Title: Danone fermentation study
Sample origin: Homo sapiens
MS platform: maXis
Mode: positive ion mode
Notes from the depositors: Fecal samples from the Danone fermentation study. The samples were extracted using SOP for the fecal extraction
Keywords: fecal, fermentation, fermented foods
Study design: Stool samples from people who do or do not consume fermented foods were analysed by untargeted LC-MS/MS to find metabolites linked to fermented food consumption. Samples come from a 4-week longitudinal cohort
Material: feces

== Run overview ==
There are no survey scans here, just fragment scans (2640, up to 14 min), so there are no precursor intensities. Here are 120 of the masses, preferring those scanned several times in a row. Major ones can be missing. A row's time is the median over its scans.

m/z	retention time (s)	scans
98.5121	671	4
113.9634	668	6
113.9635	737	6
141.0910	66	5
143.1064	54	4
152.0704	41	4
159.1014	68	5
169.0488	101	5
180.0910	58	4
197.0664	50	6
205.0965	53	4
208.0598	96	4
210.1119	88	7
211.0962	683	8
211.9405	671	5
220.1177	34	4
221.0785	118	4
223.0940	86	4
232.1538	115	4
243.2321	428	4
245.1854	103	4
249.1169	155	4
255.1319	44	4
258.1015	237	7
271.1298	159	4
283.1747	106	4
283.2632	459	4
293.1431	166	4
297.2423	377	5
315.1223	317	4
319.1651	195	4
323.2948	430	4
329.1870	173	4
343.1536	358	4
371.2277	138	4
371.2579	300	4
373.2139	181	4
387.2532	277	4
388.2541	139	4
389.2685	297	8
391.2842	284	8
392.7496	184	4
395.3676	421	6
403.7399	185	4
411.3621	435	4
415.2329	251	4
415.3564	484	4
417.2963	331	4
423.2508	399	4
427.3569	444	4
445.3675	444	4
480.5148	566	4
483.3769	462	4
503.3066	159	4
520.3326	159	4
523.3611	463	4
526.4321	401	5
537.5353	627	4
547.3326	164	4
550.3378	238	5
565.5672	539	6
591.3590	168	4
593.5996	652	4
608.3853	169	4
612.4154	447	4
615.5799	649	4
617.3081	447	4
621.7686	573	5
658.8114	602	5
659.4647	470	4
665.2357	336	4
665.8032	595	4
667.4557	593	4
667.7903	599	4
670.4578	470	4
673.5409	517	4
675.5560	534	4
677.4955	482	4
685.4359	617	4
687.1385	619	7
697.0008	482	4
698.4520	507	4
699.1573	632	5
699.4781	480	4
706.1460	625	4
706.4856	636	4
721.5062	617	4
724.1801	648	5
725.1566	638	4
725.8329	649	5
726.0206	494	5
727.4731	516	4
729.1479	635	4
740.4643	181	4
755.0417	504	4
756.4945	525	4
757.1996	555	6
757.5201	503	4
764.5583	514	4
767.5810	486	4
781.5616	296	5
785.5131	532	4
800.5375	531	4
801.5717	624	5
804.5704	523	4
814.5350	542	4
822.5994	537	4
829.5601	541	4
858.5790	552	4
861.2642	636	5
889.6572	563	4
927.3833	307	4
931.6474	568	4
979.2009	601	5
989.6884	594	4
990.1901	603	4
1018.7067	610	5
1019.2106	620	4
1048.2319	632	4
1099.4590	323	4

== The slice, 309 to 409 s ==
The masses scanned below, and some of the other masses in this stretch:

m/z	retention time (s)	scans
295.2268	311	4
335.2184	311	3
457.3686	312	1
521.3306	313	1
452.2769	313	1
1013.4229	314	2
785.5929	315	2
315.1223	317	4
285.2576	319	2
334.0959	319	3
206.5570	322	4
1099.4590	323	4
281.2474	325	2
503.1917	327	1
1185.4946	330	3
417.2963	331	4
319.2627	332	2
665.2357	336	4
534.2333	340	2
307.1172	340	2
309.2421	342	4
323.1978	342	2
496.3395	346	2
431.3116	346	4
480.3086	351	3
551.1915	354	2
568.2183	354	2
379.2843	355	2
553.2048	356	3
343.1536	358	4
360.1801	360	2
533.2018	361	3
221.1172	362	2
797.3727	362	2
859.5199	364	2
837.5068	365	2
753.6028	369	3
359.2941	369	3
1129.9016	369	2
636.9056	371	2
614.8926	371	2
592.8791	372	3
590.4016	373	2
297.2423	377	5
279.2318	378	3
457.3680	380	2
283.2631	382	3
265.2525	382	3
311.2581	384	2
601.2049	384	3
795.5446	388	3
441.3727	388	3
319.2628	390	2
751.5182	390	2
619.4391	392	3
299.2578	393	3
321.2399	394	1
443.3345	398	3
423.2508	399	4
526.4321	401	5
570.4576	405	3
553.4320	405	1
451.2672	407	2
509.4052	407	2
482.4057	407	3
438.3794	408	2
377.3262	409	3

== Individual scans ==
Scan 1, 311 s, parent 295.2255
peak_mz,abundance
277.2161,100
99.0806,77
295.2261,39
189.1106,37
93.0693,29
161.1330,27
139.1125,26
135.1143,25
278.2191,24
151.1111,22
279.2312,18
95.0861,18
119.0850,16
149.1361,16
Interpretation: The ion is C18H31O3+.
Assigned peaks:
- 295.2261 = C18H31O3+ precursor
- 277.2161 = C18H29O2+ loss of H2O
- 161.1330 = C12H17+ loss of C6H14O3
- 151.1111 = C10H15O+ loss of C8H16O2
- 139.1125 = C9H15O+ loss of C9H16O2
- 119.0850 = C9H11+ loss of C9H20O3
- 99.0806 = C6H11O+ loss of C12H20O2
- 95.0861 = C7H11+
- 93.0693 = C7H9+

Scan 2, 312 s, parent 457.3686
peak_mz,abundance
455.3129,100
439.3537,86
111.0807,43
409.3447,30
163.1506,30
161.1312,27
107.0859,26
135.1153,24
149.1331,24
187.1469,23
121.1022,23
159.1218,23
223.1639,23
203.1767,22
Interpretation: Low-mass fragments fit 111.0807 C7H11O+, 107.0859 C8H11+.

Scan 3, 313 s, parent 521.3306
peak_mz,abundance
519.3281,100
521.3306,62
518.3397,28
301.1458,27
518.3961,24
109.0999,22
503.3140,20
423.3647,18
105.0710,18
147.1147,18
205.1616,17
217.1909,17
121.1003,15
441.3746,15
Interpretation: Ion formula probably C30H49O5S+. This scan alone may not settle the call.

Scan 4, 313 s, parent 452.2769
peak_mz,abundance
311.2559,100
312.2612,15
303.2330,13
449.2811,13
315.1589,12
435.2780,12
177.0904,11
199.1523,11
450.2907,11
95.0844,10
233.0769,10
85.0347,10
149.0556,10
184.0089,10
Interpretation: Level 3: LPE 16:1 | C21H42NO7P | [M+H]+.
Assigned peaks:
- 177.0904 = C11H13O2+

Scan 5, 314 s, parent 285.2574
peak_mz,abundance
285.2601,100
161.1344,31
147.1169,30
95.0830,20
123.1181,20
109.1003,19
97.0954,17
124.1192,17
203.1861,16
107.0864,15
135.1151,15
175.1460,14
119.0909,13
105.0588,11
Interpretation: Low-mass fragments fit 147.1169 C11H15+.

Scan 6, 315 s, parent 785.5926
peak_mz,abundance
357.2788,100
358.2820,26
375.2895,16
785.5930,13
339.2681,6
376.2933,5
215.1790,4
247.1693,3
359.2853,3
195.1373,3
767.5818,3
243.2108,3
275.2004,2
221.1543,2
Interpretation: The ion is C48H81O8+. Likely class: Steroids and steroid derivatives.
Assigned peaks:
- 785.5930 = C48H81O8+ precursor
- 375.2895 = C24H39O3+
- 357.2788 = C24H37O2+
- 339.2681 = C24H35O+

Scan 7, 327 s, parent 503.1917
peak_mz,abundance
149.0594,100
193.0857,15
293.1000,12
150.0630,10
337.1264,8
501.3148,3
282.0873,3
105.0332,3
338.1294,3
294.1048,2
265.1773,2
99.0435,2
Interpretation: Likely formula C26H30O10 ([M+H]+, ion C26H31O10+). Likely class: Benzene and substituted derivatives.
Assigned peaks:
- 337.1264 = C17H21O7+ loss of C9H10O3
- 193.0857 = C11H13O3+
- 149.0594 = C9H9O2+
Structure candidates for C26H30O10 [M+H]+, most likely first:
- O=C(CCC(=O)OCCOCCOC(=O)c1ccccc1)OCCOCCOC(=O)c1ccccc1 (in silico) 0.22
- none of these 0.78

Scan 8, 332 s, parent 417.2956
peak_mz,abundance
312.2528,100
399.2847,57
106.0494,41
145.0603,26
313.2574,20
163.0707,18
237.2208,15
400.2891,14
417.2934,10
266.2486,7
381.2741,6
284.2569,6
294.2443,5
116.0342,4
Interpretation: Likely formula C21H40N2O6 ([M+H]+, ion C21H41N2O6+). Likely class: Carboxylic acids and derivatives.
Assigned peaks:
- 417.2934 = C21H41N2O6+ precursor
- 399.2847 = C21H39N2O5+ loss of H2O
- 381.2741 = C21H37N2O4+ loss of 2 H2O
- 312.2528 = C18H34NO3+ loss of C3H7NO3
- 284.2569 = C17H34NO2+ loss of C4H7NO4
- 266.2486 = C17H32NO+ loss of C4H9NO5
- 237.2208 = C16H29O+ loss of C5H12N2O5
- 163.0707 = C5H11N2O4+
- 145.0603 = C5H9N2O3+
- 106.0494 = C3H8NO3+
Structure candidates for C21H40N2O6 [M+H]+, most likely first:
- CCCCCCCCCCCCCC(O)CC(=O)NCC(=O)NC(CO)C(=O)O (in silico) 0.20
- CC(C)CCCCCCCCCCC(O)CC(=O)NCC(=O)NC(CO)C(=O)O (in silico) 0.04
- none of these 0.76

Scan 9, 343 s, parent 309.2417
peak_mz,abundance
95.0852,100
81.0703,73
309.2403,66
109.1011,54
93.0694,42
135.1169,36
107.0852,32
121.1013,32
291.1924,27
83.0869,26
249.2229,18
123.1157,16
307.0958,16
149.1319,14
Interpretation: The ion is C19H33O3+.
Assigned peaks:
- 309.2403 = C19H33O3+ precursor
- 149.1319 = C11H17+ loss of C8H16O3
- 135.1169 = C10H15+ loss of C9H18O3
- 121.1013 = C9H13+ loss of C10H20O3
- 109.1011 = C8H13+
- 107.0852 = C8H11+
- 95.0852 = C7H11+
- 93.0694 = C7H9+
- 81.0703 = C6H9+

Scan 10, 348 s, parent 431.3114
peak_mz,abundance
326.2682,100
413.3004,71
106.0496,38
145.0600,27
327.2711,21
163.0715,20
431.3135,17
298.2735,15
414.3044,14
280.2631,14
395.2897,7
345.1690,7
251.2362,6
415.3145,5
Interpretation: Likely formula C22H42N2O6 ([M+H]+, ion C22H43N2O6+). Likely class: Carboxylic acids and derivatives.
Assigned peaks:
- 431.3135 = C22H43N2O6+ precursor
- 413.3004 = C22H41N2O5+ loss of H2O
- 395.2897 = C22H39N2O4+ loss of 2 H2O
- 326.2682 = C19H36NO3+ loss of C3H7NO3
- 298.2735 = C18H36NO2+ loss of C4H7NO4
- 280.2631 = C18H34NO+ loss of C4H9NO5
- 251.2362 = C17H31O+ loss of C5H12N2O5
- 163.0715 = C5H11N2O4+
- 145.0600 = C5H9N2O3+
- 106.0496 = C3H8NO3+
Structure candidates for C22H42N2O6 [M+H]+, most likely first:
- N-3-hydroxy-13-methyl-hexadecanoyl glycyl-serine, CC(C)CCCCCCCCCCCC(O)CC(=O)NCC(=O)NC(CO)C(=O)O 0.46
- CCCCCCCCCCCCCCC(O)CC(=O)NCC(=O)NC(CO)C(=O)O (in silico) 0.04
- none of these 0.50

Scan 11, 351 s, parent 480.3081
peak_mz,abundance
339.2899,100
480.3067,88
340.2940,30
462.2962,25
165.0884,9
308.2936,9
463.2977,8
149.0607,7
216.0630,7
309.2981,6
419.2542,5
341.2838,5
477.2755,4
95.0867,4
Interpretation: LPE 18:1, C23H46NO7P, [M+H]+; lysophosphatidylethanolamine by its class-specific fragments.
Assigned peaks:
- 480.3067 = C23H47NO7P+ precursor
- 462.2962 = C23H45NO6P+ loss of H2O
- 419.2542 = C21H40O6P+ loss of C2H7NO
- 339.2899 = C21H39O3+ loss of C2H8NO4P
- 308.2936 = C20H38NO+ loss of C3H9O6P
- 216.0630 = C5H15NO6P+

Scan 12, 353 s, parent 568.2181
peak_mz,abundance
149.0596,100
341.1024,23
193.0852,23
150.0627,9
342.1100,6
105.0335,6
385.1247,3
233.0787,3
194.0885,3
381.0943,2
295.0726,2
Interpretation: Likely formula C30H30O10 ([M+NH4]+, ion C30H34NO10+). Likely class: Benzene and substituted derivatives.
Assigned peaks:
- 341.1024 = C19H17O6+
- 193.0852 = C11H13O3+
- 149.0596 = C9H9O2+
- 105.0335 = C7H5O+
Structure candidates for C30H30O10 [M+NH4]+, most likely first:
- O=C(OCCOCCOC(=O)c1ccccc1C(=O)OCCOCCOC(=O)c1ccccc1)c1ccccc1 (in silico) 0.15
- O=C(OCCOCCOC(=O)c1ccc(C(=O)OCCOCCOC(=O)c2ccccc2)cc1)c1ccccc1 (in silico) 0.06
- none of these 0.79

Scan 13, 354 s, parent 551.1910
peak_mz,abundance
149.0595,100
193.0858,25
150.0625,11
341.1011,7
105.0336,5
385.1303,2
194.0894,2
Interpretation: Appears at about the same time as scan 12, and the two masses fit one molecule, C30H30O10, as [M+NH4]+ there and [M+H]+ here. So this ion is probably C30H31O10+.
Assigned peaks:
- 341.1011 = C19H17O6+
- 193.0858 = C11H13O3+
- 149.0595 = C9H9O2+
- 105.0336 = C7H5O+
Structure candidates for C30H30O10 [M+H]+, most likely first:
- O=C(OCCOCCOC(=O)c1ccccc1C(=O)OCCOCCOC(=O)c1ccccc1)c1ccccc1 (in silico) 0.22
- none of these 0.78

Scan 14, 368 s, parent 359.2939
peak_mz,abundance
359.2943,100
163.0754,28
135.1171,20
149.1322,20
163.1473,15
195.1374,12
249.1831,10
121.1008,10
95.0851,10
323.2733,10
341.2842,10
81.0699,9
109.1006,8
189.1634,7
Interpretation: The ion is C24H39O2+.
Assigned peaks:
- 359.2943 = C24H39O2+ precursor
- 341.2842 = C24H37O+ loss of H2O
- 323.2733 = C24H35+ loss of 2 H2O
- 195.1374 = C12H19O2+ loss of C12H20
- 189.1634 = C14H21+ loss of C10H18O2
- 163.1473 = C12H19+ loss of C12H20O2
- 163.0754 = C10H11O2+ loss of C14H28
- 149.1322 = C11H17+
- 135.1171 = C10H15+
- 121.1008 = C9H13+
- 109.1006 = C8H13+
- 95.0851 = C7H11+
- 81.0699 = C6H9+

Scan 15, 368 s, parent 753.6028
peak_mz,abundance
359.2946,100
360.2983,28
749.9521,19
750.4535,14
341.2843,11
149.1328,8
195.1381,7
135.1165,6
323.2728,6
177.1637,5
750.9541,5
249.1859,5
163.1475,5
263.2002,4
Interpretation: The ion is C48H81O6+.
Assigned peaks:
- 359.2946 = C24H39O2+
- 341.2843 = C24H37O+
- 323.2728 = C24H35+
- 195.1381 = C12H19O2+
- 177.1637 = C13H21+
- 163.1475 = C12H19+
- 149.1328 = C11H17+
- 135.1165 = C10H15+

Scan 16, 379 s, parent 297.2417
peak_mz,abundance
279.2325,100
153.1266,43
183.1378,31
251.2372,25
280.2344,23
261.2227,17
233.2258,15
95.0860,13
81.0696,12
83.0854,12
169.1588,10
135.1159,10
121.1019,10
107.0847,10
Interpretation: The ion is C18H33O3+.
Assigned peaks:
- 279.2325 = C18H31O2+ loss of H2O
- 251.2372 = C17H31O+ loss of CH2O2
- 233.2258 = C17H29+ loss of CH2O2 + H2O
- 183.1378 = C11H19O2+ loss of C7H14O
- 169.1588 = C11H21O+ loss of C7H12O2
- 153.1266 = C10H17O+ loss of C8H16O2
- 135.1159 = C10H15+ loss of C8H18O3
- 121.1019 = C9H13+ loss of C9H20O3
- 107.0847 = C8H11+ loss of C10H22O3
- 95.0860 = C7H11+
- 83.0854 = C6H11+
- 81.0696 = C6H9+

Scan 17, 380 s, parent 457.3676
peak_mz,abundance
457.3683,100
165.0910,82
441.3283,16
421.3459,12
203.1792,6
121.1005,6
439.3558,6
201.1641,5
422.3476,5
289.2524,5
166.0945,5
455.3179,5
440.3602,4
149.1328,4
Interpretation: The ion is C30H49O3+.
Assigned peaks:
- 457.3683 = C30H49O3+ precursor
- 439.3558 = C30H47O2+ loss of H2O
- 421.3459 = C30H45O+ loss of 2 H2O
- 289.2524 = C20H33O+ loss of C10H16O2
- 203.1792 = C15H23+
- 201.1641 = C15H21+
- 165.0910 = C10H13O2+
- 149.1328 = C11H17+
- 121.1005 = C9H13+

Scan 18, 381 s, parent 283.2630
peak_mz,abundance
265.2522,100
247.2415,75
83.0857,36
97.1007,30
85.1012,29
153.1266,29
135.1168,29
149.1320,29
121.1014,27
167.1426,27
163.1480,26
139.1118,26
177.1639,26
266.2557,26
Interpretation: The ion is C18H35O2+.
Assigned peaks:
- 265.2522 = C18H33O+ loss of H2O
- 247.2415 = C18H31+ loss of 2 H2O
- 167.1426 = C11H19O+ loss of C7H16O
- 153.1266 = C10H17O+ loss of C8H18O
- 149.1320 = C11H17+
- 139.1118 = C9H15O+ loss of C9H20O
- 135.1168 = C10H15+
- 121.1014 = C9H13+
- 97.1007 = C7H13+ loss of C11H22O2
- 85.1012 = C6H13+ loss of C12H22O2
- 83.0857 = C6H11+

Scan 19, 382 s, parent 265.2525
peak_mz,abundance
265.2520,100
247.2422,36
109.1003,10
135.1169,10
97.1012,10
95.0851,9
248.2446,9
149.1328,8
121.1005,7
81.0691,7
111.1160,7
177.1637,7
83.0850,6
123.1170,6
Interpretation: The ion is C18H33O+. Likely class: Fatty Acyls.
Assigned peaks:
- 265.2520 = C18H33O+ precursor
- 247.2422 = C18H31+ loss of H2O
- 177.1637 = C13H21+ loss of C5H12O
- 149.1328 = C11H17+ loss of C7H16O
- 135.1169 = C10H15+ loss of C8H18O
- 123.1170 = C9H15+ loss of C9H18O
- 121.1005 = C9H13+ loss of C9H20O
- 111.1160 = C8H15+ loss of C10H18O
- 109.1003 = C8H13+ loss of C10H20O
- 97.1012 = C7H13+ loss of C11H20O
- 95.0851 = C7H11+ loss of C11H22O
- 83.0850 = C6H11+ loss of C12H22O
- 81.0691 = C6H9+ loss of C12H24O

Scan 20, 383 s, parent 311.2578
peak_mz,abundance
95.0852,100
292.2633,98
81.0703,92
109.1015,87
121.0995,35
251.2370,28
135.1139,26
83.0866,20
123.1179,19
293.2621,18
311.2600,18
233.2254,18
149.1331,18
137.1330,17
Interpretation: The ion is C19H35O3+. Likely class: Fatty Acyls.
Assigned peaks:
- 311.2600 = C19H35O3+ precursor
- 251.2370 = C17H31O+ loss of C2H4O2
- 233.2254 = C17H29+ loss of C2H6O3
- 149.1331 = C11H17+ loss of C8H18O3
- 137.1330 = C10H17+ loss of C9H18O3
- 109.1015 = C8H13+
- 95.0852 = C7H11+
- 81.0703 = C6H9+

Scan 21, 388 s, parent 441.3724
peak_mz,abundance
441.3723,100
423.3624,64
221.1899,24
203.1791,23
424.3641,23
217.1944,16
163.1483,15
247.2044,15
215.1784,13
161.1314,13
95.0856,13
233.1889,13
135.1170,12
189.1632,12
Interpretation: Formula C30H48O2, ion [M+H]+. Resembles Soyaspongenol C (CC1(C)C=CC2(C)CCC3(C)C(=CCC4C5(C)CCC(O)C(C)(CO)C5CCC43C)C2C1) but not peak for peak; possibly an isomer. Class: Lipids and lipid-like molecules > Prenol lipids.
Assigned peaks:
- 441.3723 = C30H49O2+ precursor
- 423.3624 = C30H47O+ loss of H2O
- 247.2044 = C17H27O+ loss of C13H22O
- 233.1889 = C16H25O+
- 221.1899 = C15H25O+
- 217.1944 = C16H25+
- 215.1784 = C16H23+
- 203.1791 = C15H23+
- 189.1632 = C14H21+
- 163.1483 = C12H19+
- 161.1314 = C12H17+
- 135.1170 = C10H15+
- 95.0856 = C7H11+

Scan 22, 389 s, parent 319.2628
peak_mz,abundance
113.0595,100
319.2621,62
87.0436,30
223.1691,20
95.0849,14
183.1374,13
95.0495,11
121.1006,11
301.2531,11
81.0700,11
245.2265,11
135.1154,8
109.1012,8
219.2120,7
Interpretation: The ion is C21H35O2+.
Assigned peaks:
- 319.2621 = C21H35O2+ precursor
- 301.2531 = C21H33O+ loss of H2O
- 245.2265 = C18H29+ loss of C3H6O2
- 223.1691 = C14H23O2+ loss of C7H12
- 183.1374 = C11H19O2+ loss of C10H16
- 121.1006 = C9H13+ loss of C12H22O2
- 113.0595 = C6H9O2+
- 109.1012 = C8H13+
- 95.0849 = C7H11+
- 95.0495 = C6H7O+
- 87.0436 = C4H7O2+
- 81.0700 = C6H9+

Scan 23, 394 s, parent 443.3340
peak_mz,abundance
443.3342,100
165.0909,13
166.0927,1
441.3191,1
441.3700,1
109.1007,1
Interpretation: Likely formula C23H48O6 ([M+Na]+, ion C23H48NaO6+). Likely class: Organooxygen compounds. This ion alone may not settle the call.
Assigned peaks:
- 443.3342 = C23H48NaO6+ precursor
- 165.0909 = C10H13O2+

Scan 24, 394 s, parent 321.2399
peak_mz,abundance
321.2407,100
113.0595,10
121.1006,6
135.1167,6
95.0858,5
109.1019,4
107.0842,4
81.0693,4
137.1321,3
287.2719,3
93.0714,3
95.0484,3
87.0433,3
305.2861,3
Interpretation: The ion is C18H34NaO3+.
Assigned peaks:
- 321.2407 = C18H34NaO3+ precursor
- 137.1321 = C10H17+ loss of C8H17NaO3
- 135.1167 = C10H15+
- 121.1006 = C9H13+
- 113.0595 = C6H9O2+
- 109.1019 = C8H13+
- 95.0858 = C7H11+
- 95.0484 = C6H7O+
- 87.0433 = C4H7O2+
- 81.0693 = C6H9+
Structure candidates for C18H34O3 [M+Na]+, most likely first:
- rosaprostol, CCCCCCC1CCC(O)C1CCCCCCC(=O)O 0.06
- none of these 0.94

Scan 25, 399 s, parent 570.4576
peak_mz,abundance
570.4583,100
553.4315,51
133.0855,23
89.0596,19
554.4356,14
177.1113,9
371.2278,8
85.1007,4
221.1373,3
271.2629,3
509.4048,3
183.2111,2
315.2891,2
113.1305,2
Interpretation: Likely formula C29H60O9 ([M+NH4]+, ion C29H64NO9+). Likely class: Organooxygen compounds.
Assigned peaks:
- 570.4583 = C29H64NO9+ precursor
- 553.4315 = C29H61O9+ loss of NH3
- 509.4048 = C27H57O8+ loss of C2H7NO
- 371.2278 = C16H35O9+ loss of C13H29N
- 271.2629 = C17H35O2+
- 221.1373 = C10H21O5+
- 183.2111 = C13H27+
- 177.1113 = C8H17O4+
- 133.0855 = C6H13O3+
- 89.0596 = C4H9O2+
- 85.1007 = C6H13+
Structure candidates for C29H60O9 [M+NH4]+, most likely first:
- CCCCCCCCCCCCCOCCOCCOCCOCCOCCOCCOCCOCCO 0.33
- CC(C)CCCCCCCCCCOCCOCCOCCOCCOCCOCCOCCOCCO 0.07
- none of these 0.60

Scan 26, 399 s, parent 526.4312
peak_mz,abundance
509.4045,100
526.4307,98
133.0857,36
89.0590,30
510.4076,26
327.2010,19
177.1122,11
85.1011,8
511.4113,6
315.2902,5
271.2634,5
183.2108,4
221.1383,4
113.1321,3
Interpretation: Likely formula C27H56O8 ([M+NH4]+, ion C27H60NO8+). Likely class: Organooxygen compounds.
Assigned peaks:
- 526.4307 = C27H60NO8+ precursor
- 509.4045 = C27H57O8+ loss of NH3
- 327.2010 = C14H31O8+ loss of C13H29N
- 271.2634 = C17H35O2+
- 183.2108 = C13H27+
- 85.1011 = C6H13+
Structure candidates for C27H56O8 [M+NH4]+, most likely first:
- CCCCCCCCCCCCCOCCOCCOCCOCCOCCOCCOCCO 0.23
- CC(C)CCCCCCCCCCOCCOCCOCCOCCOCCOCCOCCO 0.16
- none of these 0.61

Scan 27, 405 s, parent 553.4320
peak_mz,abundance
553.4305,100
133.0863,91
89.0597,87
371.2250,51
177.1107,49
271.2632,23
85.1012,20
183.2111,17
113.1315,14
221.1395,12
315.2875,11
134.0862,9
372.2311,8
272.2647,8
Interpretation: Comes out with scan 25, and together they fit one molecule, C29H60O9, as [M+NH4]+ there and [M+H]+ here. So this ion is probably C29H61O9+.
Assigned peaks:
- 553.4305 = C29H61O9+ precursor
- 315.2875 = C19H39O3+
- 271.2632 = C17H35O2+
- 183.2111 = C13H27+
- 133.0863 = C6H13O3+
- 113.1315 = C8H17+
- 89.0597 = C4H9O2+
- 85.1012 = C6H13+
Structure candidates for C29H60O9 [M+H]+, most likely first:
- CCCCCCCCCCCCCOCCOCCOCCOCCOCCOCCOCCOCCO 0.36
- CC(C)CCCCCCCCCCOCCOCCOCCOCCOCCOCCOCCOCCO 0.05
- none of these 0.59

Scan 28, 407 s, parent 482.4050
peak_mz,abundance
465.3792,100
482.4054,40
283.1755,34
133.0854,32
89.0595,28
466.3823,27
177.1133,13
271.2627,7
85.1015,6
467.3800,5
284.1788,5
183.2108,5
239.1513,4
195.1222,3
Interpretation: Likely formula C25H52O7 ([M+NH4]+, ion C25H56NO7+). Likely class: Organooxygen compounds.
Assigned peaks:
- 482.4054 = C25H56NO7+ precursor
- 465.3792 = C25H53O7+ loss of NH3
- 283.1755 = C12H27O7+ loss of C13H29N
- 183.2108 = C13H27+
- 85.1015 = C6H13+
Structure candidates for C25H52O7 [M+NH4]+, most likely first:
- CCCCCCCCCCCCCOCCOCCOCCOCCOCCOCCO 0.33
- CC(C)CCCCCCCCCCOCCOCCOCCOCCOCCOCCO 0.15
- none of these 0.52

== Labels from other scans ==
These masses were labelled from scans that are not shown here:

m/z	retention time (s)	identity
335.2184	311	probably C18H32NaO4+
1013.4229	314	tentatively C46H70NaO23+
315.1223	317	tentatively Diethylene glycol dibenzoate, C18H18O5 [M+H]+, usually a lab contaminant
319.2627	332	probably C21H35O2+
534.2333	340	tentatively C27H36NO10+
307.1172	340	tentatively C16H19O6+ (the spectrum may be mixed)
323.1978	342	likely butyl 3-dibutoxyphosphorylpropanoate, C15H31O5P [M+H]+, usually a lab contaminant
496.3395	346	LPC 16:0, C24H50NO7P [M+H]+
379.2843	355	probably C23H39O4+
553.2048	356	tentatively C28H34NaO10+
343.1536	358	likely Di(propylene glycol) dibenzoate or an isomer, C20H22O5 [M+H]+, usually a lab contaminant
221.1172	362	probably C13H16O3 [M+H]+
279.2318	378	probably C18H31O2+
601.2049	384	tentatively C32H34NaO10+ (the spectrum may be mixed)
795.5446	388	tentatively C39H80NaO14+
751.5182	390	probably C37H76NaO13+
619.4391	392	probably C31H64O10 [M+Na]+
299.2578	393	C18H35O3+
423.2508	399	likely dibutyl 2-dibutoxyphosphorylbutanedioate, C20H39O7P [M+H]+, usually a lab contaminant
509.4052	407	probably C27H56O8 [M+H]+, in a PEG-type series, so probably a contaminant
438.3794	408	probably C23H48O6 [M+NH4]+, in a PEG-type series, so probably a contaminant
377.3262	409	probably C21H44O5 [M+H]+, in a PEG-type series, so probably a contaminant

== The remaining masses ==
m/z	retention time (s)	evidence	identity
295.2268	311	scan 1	C18H31O3+
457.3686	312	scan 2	no label
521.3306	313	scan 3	tentatively C30H49O5S+
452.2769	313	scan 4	LPE 16:1, C21H42NO7P [M+H]+
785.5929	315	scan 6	C48H81O8+
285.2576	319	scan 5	no label
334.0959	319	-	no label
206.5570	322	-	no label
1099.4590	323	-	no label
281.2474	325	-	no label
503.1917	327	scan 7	probably C26H30O10 [M+H]+
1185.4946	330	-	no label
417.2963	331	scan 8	probably C21H40N2O6 [M+H]+
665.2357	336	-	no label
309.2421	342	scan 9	C19H33O3+
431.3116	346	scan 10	probably C22H42N2O6 [M+H]+
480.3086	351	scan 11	LPE 18:1, C23H46NO7P [M+H]+
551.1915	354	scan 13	probably C30H30O10 [M+H]+
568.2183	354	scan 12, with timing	probably [M+NH4]+ of the molecule that gives 551.1915 (C30H30O10)
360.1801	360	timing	probably [M+NH4]+ of the molecule that gives 343.1536 (likely Di(propylene glycol) dibenzoate or an isomer), usually a lab contaminant
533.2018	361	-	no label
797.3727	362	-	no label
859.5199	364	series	probably an ethoxylated polymer, in a series 44.026 Da apart in neutral mass
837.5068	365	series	probably an ethoxylated polymer, in a series 44.026 Da apart in neutral mass
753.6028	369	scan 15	C48H81O6+
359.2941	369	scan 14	C24H39O2+
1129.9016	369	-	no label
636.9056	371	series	probably an ethoxylated polymer, in a series 44.026 Da apart in neutral mass
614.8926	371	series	probably an ethoxylated polymer, in a series 44.026 Da apart in neutral mass
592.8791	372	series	probably an ethoxylated polymer, in a series 44.026 Da apart in neutral mass
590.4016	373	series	probably an ethoxylated polymer, in a series 44.026 Da apart in neutral mass
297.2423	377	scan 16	C18H33O3+
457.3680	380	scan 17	C30H49O3+
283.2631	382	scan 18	C18H35O2+
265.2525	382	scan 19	C18H33O+
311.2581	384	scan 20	C19H35O3+
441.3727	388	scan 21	tentatively Soyaspongenol C or an isomer, C30H48O2 [M+H]+
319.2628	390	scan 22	C21H35O2+
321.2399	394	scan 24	C18H34NaO3+
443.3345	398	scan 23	probably C23H48O6 [M+Na]+
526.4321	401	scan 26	probably C27H56O8 [M+NH4]+, in a PEG-type series, so probably a contaminant
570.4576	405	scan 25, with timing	probably [M+NH4]+ of the molecule that gives 553.4320 (C29H60O9), in a PEG-type series, so probably a contaminant
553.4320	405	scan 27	probably C29H60O9 [M+H]+, in a PEG-type series, so probably a contaminant
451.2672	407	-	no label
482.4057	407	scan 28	probably C25H52O7 [M+NH4]+, in a PEG-type series, so probably a contaminant

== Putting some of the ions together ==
- At 354 s, 2 masses probably come from one molecule, C30H30O10: 551.1915 [M+H]+ and 568.2183 [M+NH4]+.
- At 358 s, 2 masses probably come from one molecule, likely Di(propylene glycol) dibenzoate or an isomer (C20H22O5), usually a lab contaminant: 343.1536 [M+H]+ and 360.1801 [M+NH4]+.
- At 405 s, 2 masses probably come from one molecule, C29H60O9, in a PEG-type series, so probably a contaminant: 553.4320 [M+H]+ and 570.4576 [M+NH4]+.